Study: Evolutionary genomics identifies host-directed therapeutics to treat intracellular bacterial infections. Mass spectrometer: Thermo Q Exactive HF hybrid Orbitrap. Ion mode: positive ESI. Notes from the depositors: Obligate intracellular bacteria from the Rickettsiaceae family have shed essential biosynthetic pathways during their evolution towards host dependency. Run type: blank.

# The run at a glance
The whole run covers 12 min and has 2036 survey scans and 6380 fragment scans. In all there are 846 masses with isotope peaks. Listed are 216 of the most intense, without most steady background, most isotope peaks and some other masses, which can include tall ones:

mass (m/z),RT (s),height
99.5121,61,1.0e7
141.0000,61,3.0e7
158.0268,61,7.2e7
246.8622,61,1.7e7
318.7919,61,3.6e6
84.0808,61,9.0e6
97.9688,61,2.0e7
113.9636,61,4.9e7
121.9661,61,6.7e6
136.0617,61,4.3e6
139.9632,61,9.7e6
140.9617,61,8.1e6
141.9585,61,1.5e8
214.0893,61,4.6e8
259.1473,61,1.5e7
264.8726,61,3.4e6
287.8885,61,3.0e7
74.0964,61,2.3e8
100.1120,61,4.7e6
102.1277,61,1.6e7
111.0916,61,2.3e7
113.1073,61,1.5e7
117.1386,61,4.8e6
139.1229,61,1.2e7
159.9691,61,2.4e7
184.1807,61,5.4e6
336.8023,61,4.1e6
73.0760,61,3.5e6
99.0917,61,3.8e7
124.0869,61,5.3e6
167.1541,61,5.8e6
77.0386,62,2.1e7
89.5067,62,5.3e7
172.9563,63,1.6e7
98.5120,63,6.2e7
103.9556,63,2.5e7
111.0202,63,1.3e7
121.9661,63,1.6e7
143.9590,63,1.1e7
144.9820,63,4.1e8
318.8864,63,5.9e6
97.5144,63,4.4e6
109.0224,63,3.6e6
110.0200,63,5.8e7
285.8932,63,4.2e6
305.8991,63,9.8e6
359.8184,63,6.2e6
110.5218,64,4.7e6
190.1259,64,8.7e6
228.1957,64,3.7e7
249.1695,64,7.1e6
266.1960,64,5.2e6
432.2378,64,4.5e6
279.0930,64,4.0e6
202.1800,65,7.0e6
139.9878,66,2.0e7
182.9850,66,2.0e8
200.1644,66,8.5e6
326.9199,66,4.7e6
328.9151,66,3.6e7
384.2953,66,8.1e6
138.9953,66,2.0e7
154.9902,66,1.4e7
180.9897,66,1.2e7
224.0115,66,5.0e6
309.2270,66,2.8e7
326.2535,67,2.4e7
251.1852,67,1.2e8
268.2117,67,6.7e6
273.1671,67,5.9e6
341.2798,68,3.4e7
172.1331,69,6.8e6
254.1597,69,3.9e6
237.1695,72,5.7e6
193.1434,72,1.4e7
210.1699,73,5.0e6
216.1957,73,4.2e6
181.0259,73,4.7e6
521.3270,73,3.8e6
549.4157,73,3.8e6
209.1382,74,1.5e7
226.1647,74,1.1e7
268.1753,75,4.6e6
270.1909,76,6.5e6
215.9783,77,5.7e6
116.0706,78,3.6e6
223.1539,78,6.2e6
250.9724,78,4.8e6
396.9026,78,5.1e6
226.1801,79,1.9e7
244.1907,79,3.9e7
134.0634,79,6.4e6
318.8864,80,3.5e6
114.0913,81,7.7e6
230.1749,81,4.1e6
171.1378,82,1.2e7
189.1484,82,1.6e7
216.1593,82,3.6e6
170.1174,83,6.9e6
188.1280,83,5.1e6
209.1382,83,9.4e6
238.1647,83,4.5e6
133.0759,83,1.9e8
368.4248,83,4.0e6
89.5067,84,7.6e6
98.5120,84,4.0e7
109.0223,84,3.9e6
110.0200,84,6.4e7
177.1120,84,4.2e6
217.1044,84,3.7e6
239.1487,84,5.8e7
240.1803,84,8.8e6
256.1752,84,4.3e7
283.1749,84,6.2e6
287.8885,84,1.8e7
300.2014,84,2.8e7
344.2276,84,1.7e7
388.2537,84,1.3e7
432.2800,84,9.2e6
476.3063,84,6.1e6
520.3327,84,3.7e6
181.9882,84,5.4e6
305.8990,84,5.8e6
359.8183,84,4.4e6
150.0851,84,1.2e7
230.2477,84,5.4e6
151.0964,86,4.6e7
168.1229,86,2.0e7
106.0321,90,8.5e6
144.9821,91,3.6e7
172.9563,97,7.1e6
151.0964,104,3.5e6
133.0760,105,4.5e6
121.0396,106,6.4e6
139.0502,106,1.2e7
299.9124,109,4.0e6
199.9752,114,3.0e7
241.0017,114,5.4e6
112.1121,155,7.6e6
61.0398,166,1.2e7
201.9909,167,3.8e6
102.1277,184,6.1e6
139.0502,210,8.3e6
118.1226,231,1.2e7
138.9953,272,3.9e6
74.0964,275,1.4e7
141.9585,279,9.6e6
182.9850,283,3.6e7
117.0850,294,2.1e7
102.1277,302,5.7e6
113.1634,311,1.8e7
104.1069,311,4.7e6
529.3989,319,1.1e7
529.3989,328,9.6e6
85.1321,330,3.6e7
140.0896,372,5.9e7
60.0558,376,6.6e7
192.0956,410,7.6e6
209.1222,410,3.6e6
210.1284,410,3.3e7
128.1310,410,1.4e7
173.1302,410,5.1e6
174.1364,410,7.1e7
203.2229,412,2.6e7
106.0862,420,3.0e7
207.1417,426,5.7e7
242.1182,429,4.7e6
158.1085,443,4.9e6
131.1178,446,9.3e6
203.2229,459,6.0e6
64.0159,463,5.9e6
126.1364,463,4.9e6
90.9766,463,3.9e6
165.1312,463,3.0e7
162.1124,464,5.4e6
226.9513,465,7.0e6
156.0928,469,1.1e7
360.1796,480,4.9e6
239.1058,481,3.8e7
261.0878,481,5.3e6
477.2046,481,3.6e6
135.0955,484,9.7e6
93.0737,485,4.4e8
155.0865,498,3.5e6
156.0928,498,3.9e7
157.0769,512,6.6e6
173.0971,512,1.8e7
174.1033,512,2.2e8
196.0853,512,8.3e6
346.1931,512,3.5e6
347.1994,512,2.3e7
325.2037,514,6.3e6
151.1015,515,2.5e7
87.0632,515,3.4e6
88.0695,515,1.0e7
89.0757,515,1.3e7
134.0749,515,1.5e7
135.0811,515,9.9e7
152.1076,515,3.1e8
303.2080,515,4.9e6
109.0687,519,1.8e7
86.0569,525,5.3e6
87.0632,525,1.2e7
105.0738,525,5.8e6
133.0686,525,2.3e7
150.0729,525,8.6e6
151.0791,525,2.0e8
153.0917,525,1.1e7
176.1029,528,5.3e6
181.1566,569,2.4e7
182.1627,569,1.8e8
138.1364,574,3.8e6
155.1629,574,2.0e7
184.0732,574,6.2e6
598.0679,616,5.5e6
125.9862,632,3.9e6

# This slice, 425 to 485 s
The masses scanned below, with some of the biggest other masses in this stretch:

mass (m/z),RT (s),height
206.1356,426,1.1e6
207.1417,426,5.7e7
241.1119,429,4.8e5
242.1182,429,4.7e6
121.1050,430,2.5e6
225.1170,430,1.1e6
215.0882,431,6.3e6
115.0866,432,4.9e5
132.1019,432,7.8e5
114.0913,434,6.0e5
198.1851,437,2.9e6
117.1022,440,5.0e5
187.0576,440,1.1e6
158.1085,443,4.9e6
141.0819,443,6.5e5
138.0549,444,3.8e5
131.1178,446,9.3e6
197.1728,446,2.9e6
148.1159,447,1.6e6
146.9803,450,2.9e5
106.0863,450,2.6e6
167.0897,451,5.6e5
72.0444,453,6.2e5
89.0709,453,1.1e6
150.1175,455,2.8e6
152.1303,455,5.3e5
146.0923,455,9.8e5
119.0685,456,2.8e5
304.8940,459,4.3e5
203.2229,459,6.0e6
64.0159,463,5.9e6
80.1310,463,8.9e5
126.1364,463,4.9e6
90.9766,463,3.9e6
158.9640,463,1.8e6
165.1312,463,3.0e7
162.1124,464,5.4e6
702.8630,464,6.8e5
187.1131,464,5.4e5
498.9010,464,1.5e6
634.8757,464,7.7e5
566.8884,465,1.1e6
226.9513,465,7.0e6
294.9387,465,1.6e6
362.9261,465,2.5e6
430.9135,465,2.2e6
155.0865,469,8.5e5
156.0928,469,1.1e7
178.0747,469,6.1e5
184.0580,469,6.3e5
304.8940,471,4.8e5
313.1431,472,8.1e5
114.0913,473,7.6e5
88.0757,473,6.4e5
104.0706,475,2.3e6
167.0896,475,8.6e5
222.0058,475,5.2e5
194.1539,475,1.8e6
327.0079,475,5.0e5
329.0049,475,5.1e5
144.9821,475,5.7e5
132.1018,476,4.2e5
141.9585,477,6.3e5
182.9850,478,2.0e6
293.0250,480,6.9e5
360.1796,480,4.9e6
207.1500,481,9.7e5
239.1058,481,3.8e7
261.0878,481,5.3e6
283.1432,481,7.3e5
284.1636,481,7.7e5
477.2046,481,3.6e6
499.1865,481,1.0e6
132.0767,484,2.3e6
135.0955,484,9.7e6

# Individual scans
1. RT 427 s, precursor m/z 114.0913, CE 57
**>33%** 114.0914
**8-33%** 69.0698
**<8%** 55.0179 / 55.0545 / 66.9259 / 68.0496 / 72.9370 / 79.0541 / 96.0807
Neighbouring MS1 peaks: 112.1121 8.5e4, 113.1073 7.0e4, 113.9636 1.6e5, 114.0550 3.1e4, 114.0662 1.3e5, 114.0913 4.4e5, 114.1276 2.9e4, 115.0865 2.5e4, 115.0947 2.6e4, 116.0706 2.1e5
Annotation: Ion formula C6H12NO+; adduct and structure open.
Peak formulas, by exact mass: 55.0179 C3H3O+; 55.0545 C4H7+; 68.0496 C4H6N+; 69.0698 C5H9+; 79.0541 C6H7+; 96.0807 C6H10N+; 114.0914 C6H12NO+ precursor

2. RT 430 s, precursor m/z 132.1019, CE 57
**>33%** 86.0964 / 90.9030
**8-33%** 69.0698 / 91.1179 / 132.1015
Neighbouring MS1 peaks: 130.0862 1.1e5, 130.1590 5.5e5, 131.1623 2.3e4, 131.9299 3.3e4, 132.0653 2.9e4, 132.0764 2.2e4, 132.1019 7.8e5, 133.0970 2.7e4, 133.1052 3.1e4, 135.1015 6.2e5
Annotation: Ion C6H14NO2+, likely [M+H]+ of C6H13NO2; structure open.
Peak formulas, by exact mass: 69.0698 C5H9+; 86.0964 C5H12N+; 132.1015 C6H14NO2+ precursor
Chance of each structure for C6H13NO2 [M+H]+: Leucine, CC(C)CC(N)C(=O)O, p=0.27; Isoleucine, CCC(C)C(N)C(=O)O, p=0.06; Norleucine, CCCCC(N)C(=O)O, p=0.06; not listed, p=0.61

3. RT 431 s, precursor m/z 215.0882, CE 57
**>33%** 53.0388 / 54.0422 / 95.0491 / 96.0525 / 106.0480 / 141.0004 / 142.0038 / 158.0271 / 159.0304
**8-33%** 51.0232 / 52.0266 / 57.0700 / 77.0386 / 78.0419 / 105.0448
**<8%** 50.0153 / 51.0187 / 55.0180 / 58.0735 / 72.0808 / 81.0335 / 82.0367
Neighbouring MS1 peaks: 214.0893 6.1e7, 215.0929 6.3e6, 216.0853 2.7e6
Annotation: Small ions: 77.0386 C6H5+, 57.0700 C4H9+, 53.0388 C4H5+, 51.0232 C4H3+. No formula scored well. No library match. The spectrum may be mixed.

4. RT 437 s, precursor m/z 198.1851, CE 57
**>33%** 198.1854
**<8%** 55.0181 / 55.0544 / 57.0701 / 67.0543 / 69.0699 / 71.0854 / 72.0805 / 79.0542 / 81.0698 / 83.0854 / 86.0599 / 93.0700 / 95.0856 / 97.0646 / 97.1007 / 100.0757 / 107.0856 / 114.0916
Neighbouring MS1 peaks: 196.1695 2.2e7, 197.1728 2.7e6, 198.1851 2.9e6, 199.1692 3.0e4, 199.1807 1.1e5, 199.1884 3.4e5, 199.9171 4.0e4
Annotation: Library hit: Azacyclotridecan-2-one; C12H23NO; [M+H]+; O=C1CCCCCCCCCCCN1. The spectrum does not separate it from N-Octyl-2-pyrrolidone (CCCCCCCCN1CCCC1=O).
Peak formulas, by exact mass: 55.0544 C4H7+; 57.0701 C4H9+; 67.0543 C5H7+; 69.0699 C5H9+; 71.0854 C5H11+; 72.0805 C4H10N+; 79.0542 C6H7+; 81.0698 C6H9+; 83.0854 C6H11+; 86.0599 C4H8NO+; 93.0700 C7H9+; 95.0856 C7H11+; 97.0646 C6H9O+; 97.1007 C7H13+; 100.0757 C5H10NO+; 107.0856 C8H11+; 114.0916 C6H12NO+; 198.1854 C12H24NO+ precursor

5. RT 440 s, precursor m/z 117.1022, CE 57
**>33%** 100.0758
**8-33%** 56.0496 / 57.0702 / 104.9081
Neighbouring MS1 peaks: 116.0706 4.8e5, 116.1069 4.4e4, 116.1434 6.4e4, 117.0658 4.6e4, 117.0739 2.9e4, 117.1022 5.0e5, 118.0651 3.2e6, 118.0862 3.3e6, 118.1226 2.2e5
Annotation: Ion C5H13N2O+, likely [M+H]+ of C5H12N2O; structure open.
Peak formulas, by exact mass: 56.0496 C3H6N+; 57.0702 C4H9+; 100.0758 C5H10NO+
Chance of each structure for C5H12N2O [M+H]+: N-monoacetylalkane-alpha,omega-diamine, CC(=O)NCCCN, p=0.36; N-(3-aminopropyl)-N-methylformamide, CN(C=O)CCCN, p=0.07; not listed, p=0.57

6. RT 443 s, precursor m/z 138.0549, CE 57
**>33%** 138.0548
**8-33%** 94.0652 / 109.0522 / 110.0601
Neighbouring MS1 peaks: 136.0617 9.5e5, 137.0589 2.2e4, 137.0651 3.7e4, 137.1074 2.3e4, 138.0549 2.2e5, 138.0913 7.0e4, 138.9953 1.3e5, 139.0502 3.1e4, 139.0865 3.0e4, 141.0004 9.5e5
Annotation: Ion formula C7H8NO2+; adduct and structure open.
Peak formulas, by exact mass: 94.0652 C6H8N+; 109.0522 C6H7NO+•; 110.0601 C6H8NO+; 138.0548 C7H8NO2+ precursor

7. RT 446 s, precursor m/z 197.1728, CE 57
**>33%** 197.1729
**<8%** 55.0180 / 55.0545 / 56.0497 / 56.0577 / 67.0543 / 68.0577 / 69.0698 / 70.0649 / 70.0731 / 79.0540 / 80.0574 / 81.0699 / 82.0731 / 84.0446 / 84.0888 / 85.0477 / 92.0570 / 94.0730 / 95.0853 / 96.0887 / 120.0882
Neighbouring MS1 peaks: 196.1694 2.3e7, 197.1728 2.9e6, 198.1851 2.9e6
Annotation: Ion C12H22NO+, likely [M+H]+ of C12H21NO; structure open. The selected precursor is its M+1 isotope peak.

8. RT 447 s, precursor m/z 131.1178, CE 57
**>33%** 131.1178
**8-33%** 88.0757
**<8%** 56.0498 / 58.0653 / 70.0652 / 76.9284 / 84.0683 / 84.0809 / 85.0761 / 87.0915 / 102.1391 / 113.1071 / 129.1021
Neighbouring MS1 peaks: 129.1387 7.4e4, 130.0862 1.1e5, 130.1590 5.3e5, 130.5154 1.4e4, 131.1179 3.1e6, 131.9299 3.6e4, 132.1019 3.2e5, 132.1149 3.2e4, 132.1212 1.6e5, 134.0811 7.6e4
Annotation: [M+H]+ of C6H14N2O. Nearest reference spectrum 1-Piperazineethanol, OCCN1CCNCC1; the fit is partial, so an isomer is as likely.
Peak formulas, by exact mass: 56.0498 C3H6N+; 58.0653 C3H8N+; 70.0652 C4H8N+; 84.0809 C5H10N+; 88.0757 C4H10NO+; 113.1071 C6H13N2+; 131.1178 C6H15N2O+ precursor

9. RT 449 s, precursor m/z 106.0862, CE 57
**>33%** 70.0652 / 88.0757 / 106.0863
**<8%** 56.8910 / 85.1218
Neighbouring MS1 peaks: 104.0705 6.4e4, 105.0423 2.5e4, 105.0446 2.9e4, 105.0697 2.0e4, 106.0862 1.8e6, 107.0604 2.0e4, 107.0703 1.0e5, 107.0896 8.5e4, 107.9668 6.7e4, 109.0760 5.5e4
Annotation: Ion C4H12NO2+, likely [M+H]+ of C4H11NO2; structure open.
Peak formulas, by exact mass: 70.0652 C4H8N+; 88.0757 C4H10NO+; 106.0863 C4H12NO2+ precursor
Chance of each structure for C4H11NO2 [M+H]+: Diethanolamine, OCCNCCO, p=0.07; 1-[hydroxy(methyl)amino]propan-2-ol, CC(O)CN(C)O, p=0.07; 1-aminobutane-1,3-diol, CC(O)CC(N)O, p=0.05; 1-(methylamino)propane-2,2-diol, CNCC(C)(O)O, p=0.04; 2-(methylamino)propane-1,1-diol, CNC(C)C(O)O, p=0.03; not listed, p=0.74

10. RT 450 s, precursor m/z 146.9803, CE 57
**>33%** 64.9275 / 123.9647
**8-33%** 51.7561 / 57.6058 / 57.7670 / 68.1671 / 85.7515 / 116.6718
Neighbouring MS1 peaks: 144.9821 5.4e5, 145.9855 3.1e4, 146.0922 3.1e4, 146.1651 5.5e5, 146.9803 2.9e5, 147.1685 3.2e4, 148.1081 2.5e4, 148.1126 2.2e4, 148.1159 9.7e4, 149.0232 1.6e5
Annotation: Likely inorganic or metal-containing ion.

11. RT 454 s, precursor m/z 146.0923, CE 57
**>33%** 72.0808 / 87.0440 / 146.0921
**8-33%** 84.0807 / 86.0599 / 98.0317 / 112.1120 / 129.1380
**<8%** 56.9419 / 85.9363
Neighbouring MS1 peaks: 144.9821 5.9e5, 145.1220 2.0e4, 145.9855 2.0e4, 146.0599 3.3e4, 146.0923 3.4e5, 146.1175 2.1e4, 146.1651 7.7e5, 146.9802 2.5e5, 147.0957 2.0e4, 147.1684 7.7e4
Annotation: Ion C5H12N3O2+, likely [M+H]+ of C5H11N3O2; structure open.
Peak formulas, by exact mass: 72.0808 C4H10N+; 86.0599 C4H8NO+; 87.0440 C4H7O2+; 146.0921 C5H12N3O2+ precursor
Chance of each structure for C5H11N3O2 [M+H]+: 4-guanidinobutanoic acid, NC(N)=NCCCC(=O)O, p=0.42; 4-(hydrazinylmethylideneamino)butanoic acid, NN=CNCCCC(=O)O, p=0.09; not listed, p=0.49

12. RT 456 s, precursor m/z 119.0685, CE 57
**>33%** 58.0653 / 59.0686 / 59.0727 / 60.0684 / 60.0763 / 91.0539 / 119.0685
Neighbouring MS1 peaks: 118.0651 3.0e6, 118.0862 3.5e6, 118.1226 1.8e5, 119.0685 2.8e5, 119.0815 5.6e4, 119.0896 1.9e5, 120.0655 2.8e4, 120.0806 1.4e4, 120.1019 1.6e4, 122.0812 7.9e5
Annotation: Ion formula C8H8N+; adduct and structure open. The selected precursor is its M+1 isotope peak.

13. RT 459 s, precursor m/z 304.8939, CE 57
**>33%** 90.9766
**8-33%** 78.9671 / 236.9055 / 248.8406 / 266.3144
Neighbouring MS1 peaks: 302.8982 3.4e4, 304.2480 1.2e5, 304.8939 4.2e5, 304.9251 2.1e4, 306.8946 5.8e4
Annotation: Likely inorganic or metal-containing ion.

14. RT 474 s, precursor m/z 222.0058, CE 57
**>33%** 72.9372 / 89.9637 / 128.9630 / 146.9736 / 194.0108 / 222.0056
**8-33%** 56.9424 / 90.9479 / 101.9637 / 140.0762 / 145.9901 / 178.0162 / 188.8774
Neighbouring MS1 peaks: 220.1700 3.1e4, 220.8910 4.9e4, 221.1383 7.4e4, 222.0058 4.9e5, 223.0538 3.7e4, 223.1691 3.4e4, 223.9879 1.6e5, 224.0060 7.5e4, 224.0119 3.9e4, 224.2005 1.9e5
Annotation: Likely inorganic or metal-containing ion.

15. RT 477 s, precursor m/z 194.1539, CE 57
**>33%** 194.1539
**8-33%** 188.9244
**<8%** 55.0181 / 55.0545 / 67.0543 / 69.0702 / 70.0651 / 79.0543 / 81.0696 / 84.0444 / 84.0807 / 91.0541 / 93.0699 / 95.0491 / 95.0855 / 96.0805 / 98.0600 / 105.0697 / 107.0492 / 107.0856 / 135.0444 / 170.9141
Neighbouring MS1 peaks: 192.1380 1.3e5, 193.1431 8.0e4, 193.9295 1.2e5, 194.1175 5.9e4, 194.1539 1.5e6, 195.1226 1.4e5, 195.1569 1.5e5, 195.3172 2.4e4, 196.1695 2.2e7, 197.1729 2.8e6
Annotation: Ion formula C12H20NO+; adduct and structure open.
Peak formulas, by exact mass: 55.0181 C3H3O+; 55.0545 C4H7+; 67.0543 C5H7+; 69.0702 C5H9+; 70.0651 C4H8N+; 79.0543 C6H7+; 81.0696 C6H9+; 84.0444 C4H6NO+; 84.0807 C5H10N+; 91.0541 C7H7+; 93.0699 C7H9+; 95.0491 C6H7O+; 95.0855 C7H11+; 96.0805 C6H10N+; 98.0600 C5H8NO+; 105.0697 C8H9+; 107.0492 C7H7O+; 107.0856 C8H11+; 194.1539 C12H20NO+ precursor

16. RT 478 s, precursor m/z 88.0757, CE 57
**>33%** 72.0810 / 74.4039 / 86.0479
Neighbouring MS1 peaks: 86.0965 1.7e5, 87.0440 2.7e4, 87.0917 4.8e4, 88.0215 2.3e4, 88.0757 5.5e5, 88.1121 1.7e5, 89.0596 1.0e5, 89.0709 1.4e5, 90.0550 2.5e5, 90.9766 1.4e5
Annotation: Ion formula C4H10NO+; adduct and structure open.

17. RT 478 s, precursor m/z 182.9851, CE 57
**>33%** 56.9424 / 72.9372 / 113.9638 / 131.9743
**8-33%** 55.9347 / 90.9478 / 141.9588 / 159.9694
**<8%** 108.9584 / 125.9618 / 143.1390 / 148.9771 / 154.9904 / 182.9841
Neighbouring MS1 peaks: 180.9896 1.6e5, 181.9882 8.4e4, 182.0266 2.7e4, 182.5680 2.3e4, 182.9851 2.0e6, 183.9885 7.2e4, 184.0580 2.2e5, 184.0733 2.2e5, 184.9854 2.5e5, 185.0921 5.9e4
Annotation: Likely inorganic or metal-containing ion.

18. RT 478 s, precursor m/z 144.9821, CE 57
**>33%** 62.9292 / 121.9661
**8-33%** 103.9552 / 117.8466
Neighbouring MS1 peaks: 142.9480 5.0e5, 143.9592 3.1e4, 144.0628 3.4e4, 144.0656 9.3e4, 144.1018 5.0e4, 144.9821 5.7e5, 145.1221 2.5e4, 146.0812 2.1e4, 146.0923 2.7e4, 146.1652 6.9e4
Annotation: Likely inorganic or metal-containing ion.

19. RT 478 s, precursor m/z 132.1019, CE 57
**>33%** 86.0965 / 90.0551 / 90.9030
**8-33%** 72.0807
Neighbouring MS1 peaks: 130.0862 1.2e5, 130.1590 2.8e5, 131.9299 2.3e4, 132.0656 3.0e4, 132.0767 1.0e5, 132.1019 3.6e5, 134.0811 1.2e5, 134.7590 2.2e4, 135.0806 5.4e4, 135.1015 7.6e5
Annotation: Ion C6H14NO2+, likely [M+H]+ of C6H13NO2; structure open.
Peak formulas, by exact mass: 72.0807 C4H10N+; 86.0965 C5H12N+; 90.0551 C3H8NO2+
Chance of each structure for C6H13NO2 [M+H]+: 2-(propylamino)propanoic acid, CCCNC(C)C(=O)O, p=0.35; not listed, p=0.65

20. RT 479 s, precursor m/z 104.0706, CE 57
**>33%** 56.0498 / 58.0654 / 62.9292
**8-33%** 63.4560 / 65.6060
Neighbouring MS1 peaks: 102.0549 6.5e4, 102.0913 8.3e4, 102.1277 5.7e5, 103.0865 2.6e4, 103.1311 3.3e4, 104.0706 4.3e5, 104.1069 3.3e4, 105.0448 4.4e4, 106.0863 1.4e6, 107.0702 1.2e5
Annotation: Ion C4H10NO2+, likely [M+H]+ of C4H9NO2; structure open.
Peak formulas, by exact mass: 56.0498 C3H6N+; 58.0654 C3H8N+

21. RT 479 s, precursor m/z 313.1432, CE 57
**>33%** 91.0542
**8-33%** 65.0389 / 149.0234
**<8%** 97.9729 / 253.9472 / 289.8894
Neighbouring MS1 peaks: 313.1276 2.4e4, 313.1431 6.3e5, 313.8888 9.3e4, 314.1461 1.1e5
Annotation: [M+H]+ of C19H20O4; probably Benzyl butyl phthalate, CCCCOC(=O)c1ccccc1C(=O)OCc1ccccc1 or a near isomer.
Peak formulas, by exact mass: 65.0389 C5H5+; 91.0542 C7H7+; 149.0234 C8H5O3+

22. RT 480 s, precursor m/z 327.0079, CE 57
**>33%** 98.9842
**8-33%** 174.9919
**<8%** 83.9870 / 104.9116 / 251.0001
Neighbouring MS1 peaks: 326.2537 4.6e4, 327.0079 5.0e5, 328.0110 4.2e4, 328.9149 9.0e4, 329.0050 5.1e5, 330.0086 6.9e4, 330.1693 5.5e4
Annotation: Tentative composition C9H19Cl3O4P+.
Chance of each structure for C9H18Cl3O4P [M+H]+: Tris(2-chloropropyl) phosphate, CC(Cl)COP(=O)(OCC(C)Cl)OCC(C)Cl, p=0.39; Tris(1-chloro-2-propyl)phosphate, CC(CCl)OP(=O)(OC(C)CCl)OC(C)CCl, p=0.17; bis(1-chloropropan-2-yl) 2-chloropropyl phosphate, CC(Cl)COP(=O)(OC(C)CCl)OC(C)CCl, p=0.06; 1-chloropropan-2-yl bis(2-chloropropyl) phosphate, CC(Cl)COP(=O)(OCC(C)Cl)OC(C)CCl, p=0.04; Tris(3-chloropropyl) phosphate, O=P(OCCCCl)(OCCCCl)OCCCCl, p=0.04; not listed, p=0.30

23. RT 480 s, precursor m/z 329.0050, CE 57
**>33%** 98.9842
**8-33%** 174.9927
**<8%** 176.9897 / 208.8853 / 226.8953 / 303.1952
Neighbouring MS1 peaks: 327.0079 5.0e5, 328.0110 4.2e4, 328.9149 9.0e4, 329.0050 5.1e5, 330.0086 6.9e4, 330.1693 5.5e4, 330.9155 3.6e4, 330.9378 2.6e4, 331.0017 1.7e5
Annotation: Tentative composition C9H19Cl3O4P+. The selected precursor is its M+2 isotope peak.

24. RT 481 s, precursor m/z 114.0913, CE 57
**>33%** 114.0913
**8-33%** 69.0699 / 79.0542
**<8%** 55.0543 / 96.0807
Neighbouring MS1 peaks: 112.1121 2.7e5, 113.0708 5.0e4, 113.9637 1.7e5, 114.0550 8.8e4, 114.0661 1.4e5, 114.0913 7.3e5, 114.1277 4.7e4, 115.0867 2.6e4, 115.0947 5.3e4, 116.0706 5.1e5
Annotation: Likely Caprolactam, OC1=NCCCCC1 (C6H11NO, [M+H]+).
Peak formulas, by exact mass: 55.0543 C4H7+; 69.0699 C5H9+; 79.0542 C6H7+; 96.0807 C6H10N+; 114.0913 C6H12NO+ precursor
Chance of each structure for C6H11NO [M+H]+: Caprolactam, OC1=NCCCCC1, p=0.71; Cyclohexanone oxime, ON=C1CCCCC1, p=0.07; not listed, p=0.22

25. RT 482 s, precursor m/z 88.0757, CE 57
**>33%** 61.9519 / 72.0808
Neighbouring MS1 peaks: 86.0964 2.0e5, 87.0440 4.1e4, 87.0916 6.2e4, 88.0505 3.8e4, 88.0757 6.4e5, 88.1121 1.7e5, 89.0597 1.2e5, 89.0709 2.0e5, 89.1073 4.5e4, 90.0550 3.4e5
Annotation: Ion formula C4H10NO+; adduct and structure open. A better scan would help confirm this.

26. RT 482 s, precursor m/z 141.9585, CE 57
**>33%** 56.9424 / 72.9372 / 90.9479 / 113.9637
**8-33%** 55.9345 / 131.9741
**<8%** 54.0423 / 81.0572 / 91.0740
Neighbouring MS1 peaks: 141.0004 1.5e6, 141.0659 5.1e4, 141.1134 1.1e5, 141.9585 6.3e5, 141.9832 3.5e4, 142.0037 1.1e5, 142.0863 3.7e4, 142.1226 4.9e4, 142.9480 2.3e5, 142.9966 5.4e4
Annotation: Likely inorganic or metal-containing ion.

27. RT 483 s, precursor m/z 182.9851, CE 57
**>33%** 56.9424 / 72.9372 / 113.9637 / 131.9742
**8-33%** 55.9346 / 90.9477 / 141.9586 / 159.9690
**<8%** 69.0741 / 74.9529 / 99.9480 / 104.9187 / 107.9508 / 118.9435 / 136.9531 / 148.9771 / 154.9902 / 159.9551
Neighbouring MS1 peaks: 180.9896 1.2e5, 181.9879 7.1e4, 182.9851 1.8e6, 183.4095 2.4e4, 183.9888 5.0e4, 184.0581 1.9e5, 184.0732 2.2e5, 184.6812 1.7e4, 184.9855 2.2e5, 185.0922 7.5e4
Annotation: Likely inorganic or metal-containing ion.

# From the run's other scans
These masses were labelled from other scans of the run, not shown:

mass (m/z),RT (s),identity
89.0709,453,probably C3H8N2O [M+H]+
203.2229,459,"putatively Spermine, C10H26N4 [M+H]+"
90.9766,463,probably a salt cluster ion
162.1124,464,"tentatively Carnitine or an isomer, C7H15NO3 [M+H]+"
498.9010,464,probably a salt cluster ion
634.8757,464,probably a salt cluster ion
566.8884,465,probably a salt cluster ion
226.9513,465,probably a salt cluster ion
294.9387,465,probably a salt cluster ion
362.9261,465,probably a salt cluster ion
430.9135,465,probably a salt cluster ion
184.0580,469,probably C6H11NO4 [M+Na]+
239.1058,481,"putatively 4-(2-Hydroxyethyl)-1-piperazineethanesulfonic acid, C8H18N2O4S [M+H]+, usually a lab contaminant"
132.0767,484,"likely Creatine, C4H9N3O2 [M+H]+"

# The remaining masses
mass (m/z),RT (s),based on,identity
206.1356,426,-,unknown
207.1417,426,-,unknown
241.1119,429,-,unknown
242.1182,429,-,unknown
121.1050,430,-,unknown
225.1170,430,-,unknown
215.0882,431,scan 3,unknown
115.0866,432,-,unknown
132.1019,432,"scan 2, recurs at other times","probably C6H13NO2 [M+H]+ (perhaps background, or a peak's tail)"
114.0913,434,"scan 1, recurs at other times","C6H12NO+ (perhaps background, or a peak's tail)"
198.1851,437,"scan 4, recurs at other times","putatively Azacyclotridecan-2-one or an isomer, C12H23NO [M+H]+, usually a lab contaminant (perhaps background, or a peak's tail)"
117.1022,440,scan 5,probably C5H12N2O [M+H]+
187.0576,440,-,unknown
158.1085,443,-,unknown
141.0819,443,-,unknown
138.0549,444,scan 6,C7H8NO2+
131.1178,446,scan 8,"tentatively 1-Piperazineethanol or an isomer, C6H14N2O [M+H]+, usually a lab contaminant"
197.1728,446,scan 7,perhaps an isotope peak of C12H22NO+
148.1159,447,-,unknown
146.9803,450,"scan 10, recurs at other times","probably an inorganic or metal-containing ion (perhaps background, or a peak's tail)"
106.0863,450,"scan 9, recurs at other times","probably C4H11NO2 [M+H]+ (perhaps background, or a peak's tail)"
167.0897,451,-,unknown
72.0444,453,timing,probably [M+H-NH3]+ of the molecule that gives 89.0709 (C3H8N2O)
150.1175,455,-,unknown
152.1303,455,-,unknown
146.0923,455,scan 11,probably C5H11N3O2 [M+H]+
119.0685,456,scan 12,perhaps an isotope peak of C8H8N+
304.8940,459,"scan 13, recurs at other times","probably an inorganic or metal-containing ion (perhaps background, or a peak's tail)"
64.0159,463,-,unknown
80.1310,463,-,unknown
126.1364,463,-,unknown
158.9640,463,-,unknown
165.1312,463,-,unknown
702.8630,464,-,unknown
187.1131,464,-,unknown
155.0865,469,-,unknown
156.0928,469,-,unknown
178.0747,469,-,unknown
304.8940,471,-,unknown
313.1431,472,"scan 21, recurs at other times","likely Benzyl butyl phthalate or an isomer, C19H20O4 [M+H]+, usually a lab contaminant (perhaps background, or a peak's tail)"
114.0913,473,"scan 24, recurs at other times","likely Caprolactam, C6H11NO [M+H]+, usually a lab contaminant (perhaps background, or a peak's tail)"
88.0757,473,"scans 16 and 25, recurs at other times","probably C4H10NO+ (perhaps background, or a peak's tail)"
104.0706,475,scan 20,probably C4H9NO2 [M+H]+
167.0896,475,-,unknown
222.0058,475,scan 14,probably an inorganic or metal-containing ion
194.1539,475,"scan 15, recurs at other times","C12H20NO+ (perhaps background, or a peak's tail)"
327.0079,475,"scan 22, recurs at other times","tentatively C9H19Cl3O4P+ (perhaps background, or a peak's tail)"
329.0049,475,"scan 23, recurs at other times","perhaps an isotope peak of C9H19Cl3O4P+ (perhaps background, or a peak's tail)"
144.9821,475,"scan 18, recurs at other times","probably an inorganic or metal-containing ion (perhaps background, or a peak's tail)"
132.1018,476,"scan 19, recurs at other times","probably C6H13NO2 [M+H]+ (perhaps background, or a peak's tail)"
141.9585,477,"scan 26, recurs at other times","probably an inorganic or metal-containing ion (perhaps background, or a peak's tail)"
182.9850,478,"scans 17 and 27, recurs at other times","probably an inorganic or metal-containing ion (perhaps background, or a peak's tail)"
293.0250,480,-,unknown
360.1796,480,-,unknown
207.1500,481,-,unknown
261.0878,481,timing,"probably [M+Na]+ of the molecule that gives 239.1058 (C8H18N2O4S), usually a lab contaminant"
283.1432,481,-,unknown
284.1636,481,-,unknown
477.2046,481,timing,"probably [2M+H]+ of the molecule that gives 239.1058 (C8H18N2O4S), usually a lab contaminant"
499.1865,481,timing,"probably [2M+Na]+ of the molecule that gives 239.1058 (C8H18N2O4S), usually a lab contaminant"
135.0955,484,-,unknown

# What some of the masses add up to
- At 453 s, 2 masses probably come from one molecule, C3H8N2O: 89.0709 [M+H]+ and 72.0444 [M+H-NH3]+.
- At 481 s, 4 masses probably come from one molecule, putatively 4-(2-Hydroxyethyl)-1-piperazineethanesulfonic acid (C8H18N2O4S), usually a lab contaminant: 239.1058 [M+H]+, 261.0878 [M+Na]+, 477.2046 [2M+H]+ and 499.1865 [2M+Na]+.